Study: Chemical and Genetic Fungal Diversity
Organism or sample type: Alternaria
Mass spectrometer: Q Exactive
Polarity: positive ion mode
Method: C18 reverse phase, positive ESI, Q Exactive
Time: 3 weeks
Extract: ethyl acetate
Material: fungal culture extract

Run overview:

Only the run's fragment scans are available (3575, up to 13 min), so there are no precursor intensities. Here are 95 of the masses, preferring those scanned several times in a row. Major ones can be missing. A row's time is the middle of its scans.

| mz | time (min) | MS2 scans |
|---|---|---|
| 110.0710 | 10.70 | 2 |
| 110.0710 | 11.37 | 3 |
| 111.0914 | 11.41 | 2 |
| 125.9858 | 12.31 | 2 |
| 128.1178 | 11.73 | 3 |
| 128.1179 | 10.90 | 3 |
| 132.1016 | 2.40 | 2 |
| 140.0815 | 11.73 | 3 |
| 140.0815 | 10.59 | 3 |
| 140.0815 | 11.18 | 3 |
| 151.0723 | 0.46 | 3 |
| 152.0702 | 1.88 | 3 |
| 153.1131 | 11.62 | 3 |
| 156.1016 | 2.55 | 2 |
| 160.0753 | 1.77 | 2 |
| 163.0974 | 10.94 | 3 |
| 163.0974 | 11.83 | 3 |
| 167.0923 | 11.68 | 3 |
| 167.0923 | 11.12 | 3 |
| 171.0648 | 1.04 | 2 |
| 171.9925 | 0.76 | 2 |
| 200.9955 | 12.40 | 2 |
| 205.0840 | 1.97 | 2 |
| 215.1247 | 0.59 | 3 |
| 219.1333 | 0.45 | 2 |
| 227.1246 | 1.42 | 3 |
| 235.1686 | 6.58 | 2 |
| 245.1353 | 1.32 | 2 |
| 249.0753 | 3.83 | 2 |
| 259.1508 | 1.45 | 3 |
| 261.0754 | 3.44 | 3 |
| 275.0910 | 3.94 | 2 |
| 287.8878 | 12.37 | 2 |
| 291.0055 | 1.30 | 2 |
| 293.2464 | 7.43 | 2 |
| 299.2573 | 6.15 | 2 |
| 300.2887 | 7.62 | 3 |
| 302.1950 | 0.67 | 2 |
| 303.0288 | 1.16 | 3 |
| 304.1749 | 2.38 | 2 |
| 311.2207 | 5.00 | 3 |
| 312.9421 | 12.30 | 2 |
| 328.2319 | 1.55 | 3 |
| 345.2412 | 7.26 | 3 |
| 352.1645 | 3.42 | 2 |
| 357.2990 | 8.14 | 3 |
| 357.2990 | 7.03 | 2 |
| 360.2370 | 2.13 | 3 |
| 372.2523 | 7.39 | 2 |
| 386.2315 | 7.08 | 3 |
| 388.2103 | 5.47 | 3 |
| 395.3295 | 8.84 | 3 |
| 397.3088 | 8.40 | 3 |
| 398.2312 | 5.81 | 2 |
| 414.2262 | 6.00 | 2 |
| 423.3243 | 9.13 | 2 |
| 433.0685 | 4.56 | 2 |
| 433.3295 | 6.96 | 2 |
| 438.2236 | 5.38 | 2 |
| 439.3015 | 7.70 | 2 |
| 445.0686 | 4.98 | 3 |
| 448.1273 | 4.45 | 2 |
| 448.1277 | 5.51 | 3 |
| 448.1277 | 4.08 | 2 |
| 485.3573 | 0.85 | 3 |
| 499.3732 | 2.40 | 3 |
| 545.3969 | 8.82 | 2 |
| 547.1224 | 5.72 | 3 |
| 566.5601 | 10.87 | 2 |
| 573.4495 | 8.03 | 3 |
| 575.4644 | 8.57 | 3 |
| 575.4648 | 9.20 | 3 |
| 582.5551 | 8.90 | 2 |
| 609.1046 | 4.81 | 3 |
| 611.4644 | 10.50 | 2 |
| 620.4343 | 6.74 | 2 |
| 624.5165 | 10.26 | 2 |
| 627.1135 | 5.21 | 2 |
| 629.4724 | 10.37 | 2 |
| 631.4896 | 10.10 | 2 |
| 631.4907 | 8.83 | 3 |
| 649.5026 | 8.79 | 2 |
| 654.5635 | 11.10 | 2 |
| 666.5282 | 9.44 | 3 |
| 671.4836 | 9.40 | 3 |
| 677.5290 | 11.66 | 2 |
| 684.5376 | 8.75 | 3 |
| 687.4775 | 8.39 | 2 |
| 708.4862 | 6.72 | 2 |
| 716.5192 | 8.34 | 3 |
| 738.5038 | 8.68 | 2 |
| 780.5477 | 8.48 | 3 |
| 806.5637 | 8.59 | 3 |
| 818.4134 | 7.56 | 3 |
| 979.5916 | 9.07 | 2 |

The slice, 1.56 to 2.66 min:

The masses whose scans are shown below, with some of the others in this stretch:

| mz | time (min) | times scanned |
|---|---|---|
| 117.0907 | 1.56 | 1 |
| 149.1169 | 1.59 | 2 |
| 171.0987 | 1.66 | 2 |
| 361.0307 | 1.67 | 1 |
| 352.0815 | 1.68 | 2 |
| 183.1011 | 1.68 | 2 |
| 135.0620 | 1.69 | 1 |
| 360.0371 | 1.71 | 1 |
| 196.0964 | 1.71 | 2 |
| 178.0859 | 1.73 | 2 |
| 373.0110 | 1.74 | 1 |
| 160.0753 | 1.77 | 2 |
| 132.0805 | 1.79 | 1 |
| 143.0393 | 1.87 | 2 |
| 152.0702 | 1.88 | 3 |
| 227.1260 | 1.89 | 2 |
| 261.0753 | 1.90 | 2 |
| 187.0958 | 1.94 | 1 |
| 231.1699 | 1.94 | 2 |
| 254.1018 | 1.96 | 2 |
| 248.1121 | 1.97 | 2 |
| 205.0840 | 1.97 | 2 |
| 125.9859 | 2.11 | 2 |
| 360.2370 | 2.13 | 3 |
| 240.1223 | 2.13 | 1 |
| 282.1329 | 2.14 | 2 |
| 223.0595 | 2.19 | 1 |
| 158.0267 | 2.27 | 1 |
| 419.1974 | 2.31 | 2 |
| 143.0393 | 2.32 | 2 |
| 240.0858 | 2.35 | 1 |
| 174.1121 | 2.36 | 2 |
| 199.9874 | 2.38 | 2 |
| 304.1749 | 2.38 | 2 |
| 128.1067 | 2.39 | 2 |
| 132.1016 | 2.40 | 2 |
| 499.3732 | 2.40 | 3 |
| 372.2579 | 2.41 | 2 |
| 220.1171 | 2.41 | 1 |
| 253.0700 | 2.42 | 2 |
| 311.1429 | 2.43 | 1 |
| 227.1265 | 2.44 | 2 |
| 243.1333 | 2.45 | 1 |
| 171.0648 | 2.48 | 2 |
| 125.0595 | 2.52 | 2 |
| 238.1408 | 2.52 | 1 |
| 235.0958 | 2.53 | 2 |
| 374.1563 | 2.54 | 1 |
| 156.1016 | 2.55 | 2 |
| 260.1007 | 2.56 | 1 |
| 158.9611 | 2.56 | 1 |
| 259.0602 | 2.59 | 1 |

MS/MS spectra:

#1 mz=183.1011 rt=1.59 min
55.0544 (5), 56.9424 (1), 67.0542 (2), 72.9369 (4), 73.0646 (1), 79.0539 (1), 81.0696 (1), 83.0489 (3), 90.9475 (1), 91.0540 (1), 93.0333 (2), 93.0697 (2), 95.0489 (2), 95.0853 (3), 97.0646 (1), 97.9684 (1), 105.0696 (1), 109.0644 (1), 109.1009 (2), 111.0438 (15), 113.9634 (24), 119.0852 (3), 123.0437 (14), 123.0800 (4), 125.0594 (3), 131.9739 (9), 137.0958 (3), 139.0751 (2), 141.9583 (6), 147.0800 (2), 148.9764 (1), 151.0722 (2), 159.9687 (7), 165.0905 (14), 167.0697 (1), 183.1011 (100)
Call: Likely formula C10H14O3 ([M+H]+, ion C10H15O3+).
Peaks:
m/z 183.1011 precursor
m/z 167.0697 C9H11O3+ loss of CH4
m/z 165.0905 C10H13O2+ loss of H2O
m/z 147.0800 C10H11O+ loss of 2 H2O
m/z 139.0751 C8H11O2+ loss of C2H4O
m/z 137.0958 C9H13O+ loss of CH2O2
m/z 125.0594 C7H9O2+ loss of C3H6O
m/z 123.0800 C8H11O+ loss of C2H4O2
m/z 123.0437 C7H7O2+ loss of C3H8O
m/z 119.0852 C9H11+ loss of CH2O2 + H2O
m/z 111.0438 C6H7O2+ loss of C4H8O
m/z 109.1009 C8H13+ loss of C2H2O3
m/z 97.0646 C6H9O+ loss of C4H6O2
m/z 95.0853 C7H11+ loss of C3H4O3
m/z 95.0489 C6H7O+ loss of C4H8O2
m/z 93.0697 C7H9+ loss of C3H6O3
m/z 93.0333 C6H5O+ loss of C4H10O2
m/z 91.0540 C7H7+ loss of C3H8O3
m/z 83.0489 C5H7O+ loss of C5H8O2
m/z 73.0646 C4H9O+ loss of C6H6O2
m/z 67.0542 C5H7+ loss of C5H8O3
m/z 55.0544 C4H7+ loss of C6H8O3

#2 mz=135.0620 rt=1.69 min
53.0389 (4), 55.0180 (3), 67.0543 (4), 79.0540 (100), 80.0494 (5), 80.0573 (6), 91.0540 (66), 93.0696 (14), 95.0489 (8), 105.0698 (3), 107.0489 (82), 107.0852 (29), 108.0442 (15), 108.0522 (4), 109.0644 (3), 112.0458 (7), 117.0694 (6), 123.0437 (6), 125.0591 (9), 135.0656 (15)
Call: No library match. No formula scored well.

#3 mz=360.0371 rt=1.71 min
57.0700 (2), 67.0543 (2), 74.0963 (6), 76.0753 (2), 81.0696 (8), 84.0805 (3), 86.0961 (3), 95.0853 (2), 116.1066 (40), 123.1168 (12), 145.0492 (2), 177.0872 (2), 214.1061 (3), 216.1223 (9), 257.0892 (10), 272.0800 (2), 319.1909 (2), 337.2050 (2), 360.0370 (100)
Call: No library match. Ranked ion formulas (unconfirmed): C12H17ClNNaO6P+, score 0.09. Low-mass fragments fit 145.0492 C6H9O4+, 123.1168 C9H15+, 116.1066 C6H14NO+, 95.0853 C7H11+, 86.0961 C5H12N+, 84.0805 C5H10N+, 81.0696 C6H9+, 74.0963 C4H12N+.

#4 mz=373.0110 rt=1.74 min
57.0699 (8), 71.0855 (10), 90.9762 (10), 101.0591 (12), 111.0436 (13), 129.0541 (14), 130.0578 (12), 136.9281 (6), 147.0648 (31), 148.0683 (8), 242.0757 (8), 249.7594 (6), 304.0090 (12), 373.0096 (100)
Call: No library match. No formula scored well. Low-mass fragments fit 147.0648 C6H11O4+, 129.0541 C6H9O3+, 111.0436 C6H7O2+, 101.0591 C5H9O2+, 71.0855 C5H11+, 57.0699 C4H9+.

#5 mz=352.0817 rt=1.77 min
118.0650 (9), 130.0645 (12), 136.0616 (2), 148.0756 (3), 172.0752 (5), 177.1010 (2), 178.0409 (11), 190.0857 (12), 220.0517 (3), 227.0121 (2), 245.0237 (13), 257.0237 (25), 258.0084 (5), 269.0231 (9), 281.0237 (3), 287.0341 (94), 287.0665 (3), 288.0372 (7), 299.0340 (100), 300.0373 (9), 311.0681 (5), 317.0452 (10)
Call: Tentatively CC(=O)Nc1ccc(C(O)C(CO)NC(=O)C(Cl)Cl)cc1 (C13H16Cl2N2O4, [M+NH4]+). Likely class: Benzene and substituted derivatives.
Ranked candidates for C13H16Cl2N2O4 [M+NH4]+:
CC(=O)Nc1ccc(C(O)C(CO)NC(=O)C(Cl)Cl)cc1: 0.67
CC(=O)Nc1cccc(C(O)C(CO)NC(=O)C(Cl)Cl)c1 (in silico): 0.03
none of these: 0.30
Peaks:
m/z 317.0452 C13H15Cl2N2O3+ loss of H2O + NH3
m/z 299.0340 C13H13Cl2N2O2+ loss of 2 H2O + NH3
m/z 287.0341 C12H13Cl2N2O2+
m/z 269.0231 C12H11Cl2N2O+
m/z 258.0084 C11H10Cl2NO2+
m/z 257.0237 C11H11Cl2N2O+
m/z 245.0237 C10H11Cl2N2O+ loss of C3H9NO3
m/z 190.0857 C11H12NO2+
m/z 178.0409 C10H9ClN+
m/z 172.0752 C11H10NO+
m/z 130.0645 C9H8N+
m/z 118.0650 C8H8N+

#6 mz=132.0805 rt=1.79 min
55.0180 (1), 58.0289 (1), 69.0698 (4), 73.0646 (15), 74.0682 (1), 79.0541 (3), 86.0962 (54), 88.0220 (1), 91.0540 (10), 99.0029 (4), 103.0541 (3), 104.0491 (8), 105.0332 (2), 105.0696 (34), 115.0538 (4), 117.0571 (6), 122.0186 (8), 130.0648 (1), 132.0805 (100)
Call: Composition C9H10N+; not identified further.

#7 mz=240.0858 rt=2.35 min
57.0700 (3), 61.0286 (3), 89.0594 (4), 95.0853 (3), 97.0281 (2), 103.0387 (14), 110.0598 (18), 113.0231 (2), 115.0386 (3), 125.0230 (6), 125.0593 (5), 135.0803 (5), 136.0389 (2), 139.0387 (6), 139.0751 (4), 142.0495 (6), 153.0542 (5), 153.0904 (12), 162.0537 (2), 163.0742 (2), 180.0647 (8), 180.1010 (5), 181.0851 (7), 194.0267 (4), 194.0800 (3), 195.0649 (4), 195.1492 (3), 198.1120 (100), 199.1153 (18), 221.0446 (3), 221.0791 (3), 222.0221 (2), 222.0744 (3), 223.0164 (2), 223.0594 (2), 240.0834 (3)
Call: Ion formula probably C11H14NO5+. This ion alone may not settle the call. Much of the strong signal is not assigned to this ion.

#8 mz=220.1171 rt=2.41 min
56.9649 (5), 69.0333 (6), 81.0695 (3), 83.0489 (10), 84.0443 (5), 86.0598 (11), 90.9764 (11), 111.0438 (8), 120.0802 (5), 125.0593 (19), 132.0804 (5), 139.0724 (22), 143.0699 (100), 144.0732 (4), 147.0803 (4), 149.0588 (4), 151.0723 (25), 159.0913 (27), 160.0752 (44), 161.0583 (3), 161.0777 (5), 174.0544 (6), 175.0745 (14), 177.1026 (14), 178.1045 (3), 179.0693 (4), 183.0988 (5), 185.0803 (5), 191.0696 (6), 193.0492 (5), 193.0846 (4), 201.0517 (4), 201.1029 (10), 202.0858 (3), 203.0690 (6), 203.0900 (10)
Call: Likely formula C9H14O5 ([M+NH4]+, ion C9H18NO5+). Much of the strong signal is not assigned to this ion.

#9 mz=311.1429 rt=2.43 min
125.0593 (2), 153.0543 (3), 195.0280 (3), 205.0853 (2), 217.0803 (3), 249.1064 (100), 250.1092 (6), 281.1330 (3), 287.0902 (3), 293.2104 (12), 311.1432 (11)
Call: Likely formula C10H20N6O4 ([M+Na]+, ion C10H20N6NaO4+). Likely class: Organooxygen compounds. This ion alone may not settle the call.
Peaks:
m/z 311.1432 precursor
m/z 249.1064 C8H14N6NaO2+ loss of C2H6O2

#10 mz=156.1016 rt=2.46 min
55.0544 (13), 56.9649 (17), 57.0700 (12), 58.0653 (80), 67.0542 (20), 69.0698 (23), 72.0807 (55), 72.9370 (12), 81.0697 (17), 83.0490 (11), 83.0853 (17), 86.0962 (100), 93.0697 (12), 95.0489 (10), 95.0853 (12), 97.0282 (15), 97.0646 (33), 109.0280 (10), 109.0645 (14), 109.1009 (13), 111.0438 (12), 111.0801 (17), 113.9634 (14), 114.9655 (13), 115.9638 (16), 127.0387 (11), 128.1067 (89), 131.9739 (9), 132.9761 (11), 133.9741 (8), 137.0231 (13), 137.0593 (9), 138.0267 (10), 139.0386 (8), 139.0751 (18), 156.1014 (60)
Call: Tentatively Bemegride, CCC1(C)CC(=O)NC(=O)C1 or a related isomer (C8H13NO2, [M+H]+).
Ranked candidates for C8H13NO2 [M+H]+:
Bemegride, CCC1(C)CC(=O)NC(=O)C1: 0.34
3,3-diethylpyrrolidine-2,5-dione, CCC1(CC)CC(=O)NC1=O: 0.05
none of these: 0.61
Peaks:
m/z 156.1014 precursor
m/z 139.0751 C8H11O2+ loss of NH3
m/z 128.1067 C7H14NO+ loss of CO
m/z 111.0801 C7H11O+ loss of CH3NO
m/z 111.0438 C6H7O2+ loss of C2H7N
m/z 109.0645 C7H9O+ loss of CH5NO
m/z 97.0646 C6H9O+ loss of C2H5NO
m/z 97.0282 C5H5O2+ loss of C3H9N
m/z 95.0853 C7H11+ loss of CH3NO2
m/z 95.0489 C6H7O+ loss of C2H7NO
m/z 93.0697 C7H9+ loss of CH5NO2
m/z 86.0962 C5H12N+ loss of C3H2O2
m/z 83.0853 C6H11+ loss of C2H3NO2
m/z 83.0490 C5H7O+ loss of C3H7NO
m/z 81.0697 C6H9+ loss of C2H5NO2
m/z 72.0807 C4H10N+ loss of C4H4O2
m/z 69.0698 C5H9+ loss of C3H5NO2
m/z 67.0542 C5H7+ loss of C3H7NO2
m/z 58.0653 C3H8N+ loss of C5H6O2
m/z 57.0700 C4H9+ loss of C4H5NO2
m/z 55.0544 C4H7+ loss of C4H7NO2

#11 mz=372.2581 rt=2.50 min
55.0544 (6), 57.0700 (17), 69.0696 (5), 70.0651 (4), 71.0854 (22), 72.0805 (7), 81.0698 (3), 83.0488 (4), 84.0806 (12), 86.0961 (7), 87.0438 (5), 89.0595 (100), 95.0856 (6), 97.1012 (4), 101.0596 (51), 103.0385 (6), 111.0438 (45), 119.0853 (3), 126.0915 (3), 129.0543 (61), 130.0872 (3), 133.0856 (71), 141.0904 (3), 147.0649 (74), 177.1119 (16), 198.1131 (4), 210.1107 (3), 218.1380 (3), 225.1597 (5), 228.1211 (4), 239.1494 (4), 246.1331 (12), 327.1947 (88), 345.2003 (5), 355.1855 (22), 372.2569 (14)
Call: Likely formula C16H34O8 ([M+NH4]+, ion C16H38NO8+). A better scan would help confirm this.
Ranked candidates for C16H34O8 [M+NH4]+:
CCOCCOCCOCCOCCOCCOCCOCCO: 0.16
none of these: 0.84
Peaks:
m/z 372.2569 precursor
m/z 177.1119 C8H17O4+
m/z 147.0649 C6H11O4+
m/z 133.0856 C6H13O3+
m/z 129.0543 C6H9O3+
m/z 111.0438 C6H7O2+
m/z 103.0385 C4H7O3+
m/z 101.0596 C5H9O2+
m/z 95.0856 C7H11+
m/z 89.0595 C4H9O2+
m/z 87.0438 C4H7O2+
m/z 71.0854 C5H11+
m/z 69.0696 C5H9+
m/z 57.0700 C4H9+
m/z 55.0544 C4H7+

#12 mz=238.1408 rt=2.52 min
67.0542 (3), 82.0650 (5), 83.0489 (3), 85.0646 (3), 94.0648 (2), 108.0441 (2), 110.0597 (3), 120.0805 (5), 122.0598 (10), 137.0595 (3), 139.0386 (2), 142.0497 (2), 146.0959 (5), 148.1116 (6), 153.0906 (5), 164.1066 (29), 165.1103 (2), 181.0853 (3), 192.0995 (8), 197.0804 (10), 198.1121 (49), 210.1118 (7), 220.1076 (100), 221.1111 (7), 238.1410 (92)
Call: Ion formula probably C11H21NNaO3+.

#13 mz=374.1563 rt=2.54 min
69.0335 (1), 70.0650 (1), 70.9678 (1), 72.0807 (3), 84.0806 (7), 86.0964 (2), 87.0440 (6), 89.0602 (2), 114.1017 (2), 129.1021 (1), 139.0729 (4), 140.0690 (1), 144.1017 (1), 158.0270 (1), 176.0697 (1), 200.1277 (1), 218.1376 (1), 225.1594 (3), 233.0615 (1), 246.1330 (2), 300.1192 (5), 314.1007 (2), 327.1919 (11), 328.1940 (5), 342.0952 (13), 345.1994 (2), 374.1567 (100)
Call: Ion formula probably C18H25NNaO6+. A better scan would help confirm this.

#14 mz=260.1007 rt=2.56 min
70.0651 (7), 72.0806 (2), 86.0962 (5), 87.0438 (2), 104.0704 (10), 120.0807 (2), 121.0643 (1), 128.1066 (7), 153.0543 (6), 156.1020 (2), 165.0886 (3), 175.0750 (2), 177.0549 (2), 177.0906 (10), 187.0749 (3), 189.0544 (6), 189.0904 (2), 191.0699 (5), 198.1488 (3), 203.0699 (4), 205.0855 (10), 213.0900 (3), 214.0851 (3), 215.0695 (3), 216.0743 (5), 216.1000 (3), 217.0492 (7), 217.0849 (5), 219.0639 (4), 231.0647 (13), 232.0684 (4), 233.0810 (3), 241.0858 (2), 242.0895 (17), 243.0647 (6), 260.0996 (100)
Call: Ion formula probably C11H15N3NaO3+. This ion alone may not settle the call.
Peaks:
m/z 260.0996 precursor
m/z 242.0895 C11H13N3NaO2+ loss of H2O
m/z 216.0743 C9H11N3NaO2+ loss of C2H4O
m/z 177.0549 C10H9O3+ loss of CH6N3Na
m/z 165.0886 C8H14NaO2+ loss of C3HN3O
m/z 156.1020 C8H14NO2+ loss of C3HN2NaO
m/z 153.0543 C8H9O3+ loss of C3H6N3Na
m/z 128.1066 C7H14NO+ loss of C4HN2NaO2
m/z 121.0643 C8H9O+ loss of C3H6N3NaO2
m/z 120.0807 C8H10N+ loss of C3H5N2NaO3
m/z 104.0704 C4H10NO2+ loss of C7H5N2NaO
m/z 87.0438 C4H7O2+ loss of C7H8N3NaO
m/z 86.0962 C5H12N+ loss of C6H3N2NaO3
m/z 72.0806 C4H10N+ loss of C7H5N2NaO3
m/z 70.0651 C4H8N+ loss of C7H7N2NaO3

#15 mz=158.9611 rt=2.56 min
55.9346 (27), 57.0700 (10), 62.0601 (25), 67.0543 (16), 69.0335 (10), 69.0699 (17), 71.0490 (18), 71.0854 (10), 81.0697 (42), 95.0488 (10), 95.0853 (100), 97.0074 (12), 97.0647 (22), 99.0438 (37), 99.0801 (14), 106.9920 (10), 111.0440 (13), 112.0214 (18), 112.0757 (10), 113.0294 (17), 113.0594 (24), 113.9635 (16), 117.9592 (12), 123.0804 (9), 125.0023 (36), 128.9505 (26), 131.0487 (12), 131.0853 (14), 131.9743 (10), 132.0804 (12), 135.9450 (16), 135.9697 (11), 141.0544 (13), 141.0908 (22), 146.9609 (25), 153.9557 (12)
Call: Likely iron adduct ion: FeC3H5NO3+.

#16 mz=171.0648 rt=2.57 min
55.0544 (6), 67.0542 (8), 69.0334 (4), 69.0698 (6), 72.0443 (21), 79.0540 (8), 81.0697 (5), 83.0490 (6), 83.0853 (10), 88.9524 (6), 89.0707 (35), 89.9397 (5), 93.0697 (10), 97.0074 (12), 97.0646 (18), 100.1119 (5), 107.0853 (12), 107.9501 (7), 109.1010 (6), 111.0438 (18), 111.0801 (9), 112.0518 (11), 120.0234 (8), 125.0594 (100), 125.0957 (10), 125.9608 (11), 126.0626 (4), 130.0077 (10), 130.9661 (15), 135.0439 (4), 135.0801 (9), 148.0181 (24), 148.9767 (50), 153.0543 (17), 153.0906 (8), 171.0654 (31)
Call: Likely formula C8H10O4 ([M+H]+, ion C8H11O4+).

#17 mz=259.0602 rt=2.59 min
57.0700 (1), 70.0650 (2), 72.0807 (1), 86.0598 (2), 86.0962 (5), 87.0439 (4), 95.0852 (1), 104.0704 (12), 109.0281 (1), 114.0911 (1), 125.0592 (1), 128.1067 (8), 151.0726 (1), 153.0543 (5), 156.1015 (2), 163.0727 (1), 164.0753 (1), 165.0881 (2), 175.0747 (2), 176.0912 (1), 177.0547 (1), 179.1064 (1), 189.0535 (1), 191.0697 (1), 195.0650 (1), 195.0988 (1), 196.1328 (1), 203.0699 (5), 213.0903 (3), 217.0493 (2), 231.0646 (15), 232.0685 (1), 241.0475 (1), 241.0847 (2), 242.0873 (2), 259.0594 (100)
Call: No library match. No formula scored well. Losses from the precursor: CO to 231.0646, C2H2O to 217.0493. Low-mass fragments fit 153.0543 C8H9O3+, 114.0911 C6H12NO+, 109.0281 C6H5O2+, 104.0704 C4H10NO2+, 87.0439 C4H7O2+, 86.0598 C4H8NO+, 72.0807 C4H10N+, 70.0650 C4H8N+, 57.0700 C4H9+. Possible markers: 70.0650 (proline immonium).

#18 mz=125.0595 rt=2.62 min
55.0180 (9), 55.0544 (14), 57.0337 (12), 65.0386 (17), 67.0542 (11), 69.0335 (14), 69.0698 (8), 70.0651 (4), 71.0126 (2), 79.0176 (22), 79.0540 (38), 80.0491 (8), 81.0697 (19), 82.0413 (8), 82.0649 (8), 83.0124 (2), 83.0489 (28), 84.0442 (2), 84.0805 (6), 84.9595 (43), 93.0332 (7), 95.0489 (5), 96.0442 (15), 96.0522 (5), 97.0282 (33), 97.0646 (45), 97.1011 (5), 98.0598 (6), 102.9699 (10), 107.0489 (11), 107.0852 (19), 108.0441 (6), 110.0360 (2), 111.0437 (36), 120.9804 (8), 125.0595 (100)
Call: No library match. No formula scored well. Losses from the precursor: CO to 97.0646, C2H4 to 97.0282, C2H2O to 83.0489, CH2O2 to 79.0540. Low-mass fragments fit 111.0437 C6H7O2+, 107.0489 C7H7O+, 97.0646 C6H9O+, 97.0282 C5H5O2+, 96.0442 C5H6NO+, 95.0489 C6H7O+, 93.0332 C6H5O+, 84.0442 C4H6NO+, 83.0489 C5H7O+, 81.0697 C6H9+, 80.0491 C5H6N+, 79.0540 C6H7+, 79.0176 C5H3O+, 69.0698 C5H9+, 69.0335 C4H5O+, 67.0542 C5H7+, 65.0386 C5H5+, 57.0337 C3H5O+, 55.0544 C4H7+, 55.0180 C3H3O+.

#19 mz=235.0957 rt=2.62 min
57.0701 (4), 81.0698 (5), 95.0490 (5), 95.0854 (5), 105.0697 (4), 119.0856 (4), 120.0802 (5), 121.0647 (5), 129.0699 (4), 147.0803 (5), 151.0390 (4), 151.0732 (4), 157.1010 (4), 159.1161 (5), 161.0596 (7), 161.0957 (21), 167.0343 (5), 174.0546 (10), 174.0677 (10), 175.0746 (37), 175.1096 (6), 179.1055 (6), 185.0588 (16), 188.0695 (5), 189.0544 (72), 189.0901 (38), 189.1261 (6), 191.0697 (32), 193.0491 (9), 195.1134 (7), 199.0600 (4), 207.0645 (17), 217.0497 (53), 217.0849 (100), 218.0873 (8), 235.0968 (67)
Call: Likely formula C13H14O4 ([M+H]+, ion C13H15O4+).
Peaks:
m/z 235.0968 precursor
m/z 217.0849 C13H13O3+ loss of H2O
m/z 207.0645 C11H11O4+ loss of C2H4
m/z 193.0491 C10H9O4+ loss of C3H6
m/z 191.0697 C11H11O3+ loss of C2H4O
m/z 189.0901 C12H13O2+ loss of CH2O2
m/z 189.0544 C11H9O3+ loss of C2H6O
m/z 185.0588 C12H9O2+
m/z 179.1055 C11H15O2+ loss of C2O2
m/z 175.0746 C11H11O2+ loss of C2H4O2
m/z 167.0343 C8H7O4+ loss of C5H8
m/z 161.0957 C11H13O+ loss of C2H2O3
m/z 161.0596 C10H9O2+ loss of C3H6O2
m/z 157.1010 C12H13+ loss of CH2O4
m/z 151.0390 C8H7O3+ loss of C5H8O
m/z 147.0803 C10H11O+ loss of C3H4O3
m/z 129.0699 C10H9+ loss of C3H6O4
m/z 121.0647 C8H9O+ loss of C5H6O3
m/z 119.0856 C9H11+ loss of C4H4O4
m/z 105.0697 C8H9+ loss of C5H6O4
m/z 95.0854 C7H11+ loss of C6H4O4
m/z 95.0490 C6H7O+ loss of C7H8O3
m/z 81.0698 C6H9+ loss of C7H6O4
m/z 57.0701 C4H9+ loss of C9H6O4

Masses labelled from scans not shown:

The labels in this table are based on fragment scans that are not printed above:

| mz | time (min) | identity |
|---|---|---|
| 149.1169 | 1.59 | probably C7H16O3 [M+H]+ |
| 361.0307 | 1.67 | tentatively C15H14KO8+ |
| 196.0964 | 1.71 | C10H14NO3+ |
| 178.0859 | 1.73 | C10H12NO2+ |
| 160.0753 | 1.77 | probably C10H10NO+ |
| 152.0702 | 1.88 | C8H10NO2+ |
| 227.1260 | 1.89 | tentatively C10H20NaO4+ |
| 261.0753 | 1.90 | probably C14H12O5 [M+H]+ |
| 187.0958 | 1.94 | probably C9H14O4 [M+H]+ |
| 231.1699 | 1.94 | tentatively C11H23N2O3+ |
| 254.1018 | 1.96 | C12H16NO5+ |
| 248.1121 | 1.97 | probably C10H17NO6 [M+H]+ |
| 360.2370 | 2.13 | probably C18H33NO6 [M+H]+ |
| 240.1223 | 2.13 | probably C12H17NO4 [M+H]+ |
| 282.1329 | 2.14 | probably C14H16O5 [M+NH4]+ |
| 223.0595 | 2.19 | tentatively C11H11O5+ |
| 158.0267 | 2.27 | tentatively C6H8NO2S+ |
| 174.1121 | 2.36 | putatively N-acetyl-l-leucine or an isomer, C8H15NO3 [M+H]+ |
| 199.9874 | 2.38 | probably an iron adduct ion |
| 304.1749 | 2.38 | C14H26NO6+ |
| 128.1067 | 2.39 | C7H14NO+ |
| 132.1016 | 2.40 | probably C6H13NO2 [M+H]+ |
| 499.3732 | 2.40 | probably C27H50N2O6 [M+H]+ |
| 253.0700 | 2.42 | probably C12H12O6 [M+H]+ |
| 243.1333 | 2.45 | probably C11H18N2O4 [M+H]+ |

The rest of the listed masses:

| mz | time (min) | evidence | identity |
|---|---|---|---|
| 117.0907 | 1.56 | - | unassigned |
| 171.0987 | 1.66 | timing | probably [M+Na]+ of the molecule that gives 149.1169 (C7H16O3) |
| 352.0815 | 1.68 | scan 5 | tentatively CC(=O)Nc1ccc(C(O)C(CO)NC(=O)C(Cl)Cl)cc1, C13H16Cl2N2O4 [M+NH4]+ |
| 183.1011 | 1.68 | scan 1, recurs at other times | probably C10H14O3 [M+H]+ (perhaps background, or a peak's tail) |
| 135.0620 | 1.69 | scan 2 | unassigned |
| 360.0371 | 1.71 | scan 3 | unassigned |
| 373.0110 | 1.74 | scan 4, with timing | probably [M+K]+ of the molecule that gives 352.0815 (tentatively CC(=O)Nc1ccc(C(O)C(CO)NC(=O)C(Cl)Cl)cc1) |
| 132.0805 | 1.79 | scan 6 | probably C9H10N+ |
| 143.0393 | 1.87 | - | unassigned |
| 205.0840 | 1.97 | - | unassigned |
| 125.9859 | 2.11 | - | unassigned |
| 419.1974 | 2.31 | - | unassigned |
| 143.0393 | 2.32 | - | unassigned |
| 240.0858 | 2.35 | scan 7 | tentatively C11H14NO5+ (the spectrum may be mixed) |
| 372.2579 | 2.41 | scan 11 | probably C16H34O8 [M+NH4]+ |
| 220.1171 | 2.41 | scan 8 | probably C9H14O5 [M+NH4]+ (the spectrum may be mixed) |
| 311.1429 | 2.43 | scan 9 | probably C10H20N6O4 [M+Na]+ |
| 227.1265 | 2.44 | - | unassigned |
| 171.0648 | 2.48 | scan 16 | probably C8H10O4 [M+H]+ |
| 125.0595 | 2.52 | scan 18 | unassigned |
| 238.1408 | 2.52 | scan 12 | tentatively C11H21NNaO3+ |
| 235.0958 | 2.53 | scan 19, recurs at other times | probably C13H14O4 [M+H]+ (perhaps background, or a peak's tail) |
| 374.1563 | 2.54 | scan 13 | tentatively C18H25NNaO6+ |
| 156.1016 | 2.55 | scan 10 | tentatively Bemegride or an isomer, C8H13NO2 [M+H]+ |
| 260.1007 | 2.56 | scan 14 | tentatively C11H15N3NaO3+ |
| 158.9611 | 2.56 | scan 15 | probably an iron adduct ion |
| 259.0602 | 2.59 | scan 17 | unassigned |

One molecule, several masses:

- At 1.59 min, 2 masses probably come from one molecule, C7H16O3: 149.1169 [M+H]+ and 171.0987 [M+Na]+.
- At 1.68 min, 2 masses probably come from one molecule, tentatively CC(=O)Nc1ccc(C(O)C(CO)NC(=O)C(Cl)Cl)cc1 (C13H16Cl2N2O4): 352.0815 [M+NH4]+ and 373.0110 [M+K]+.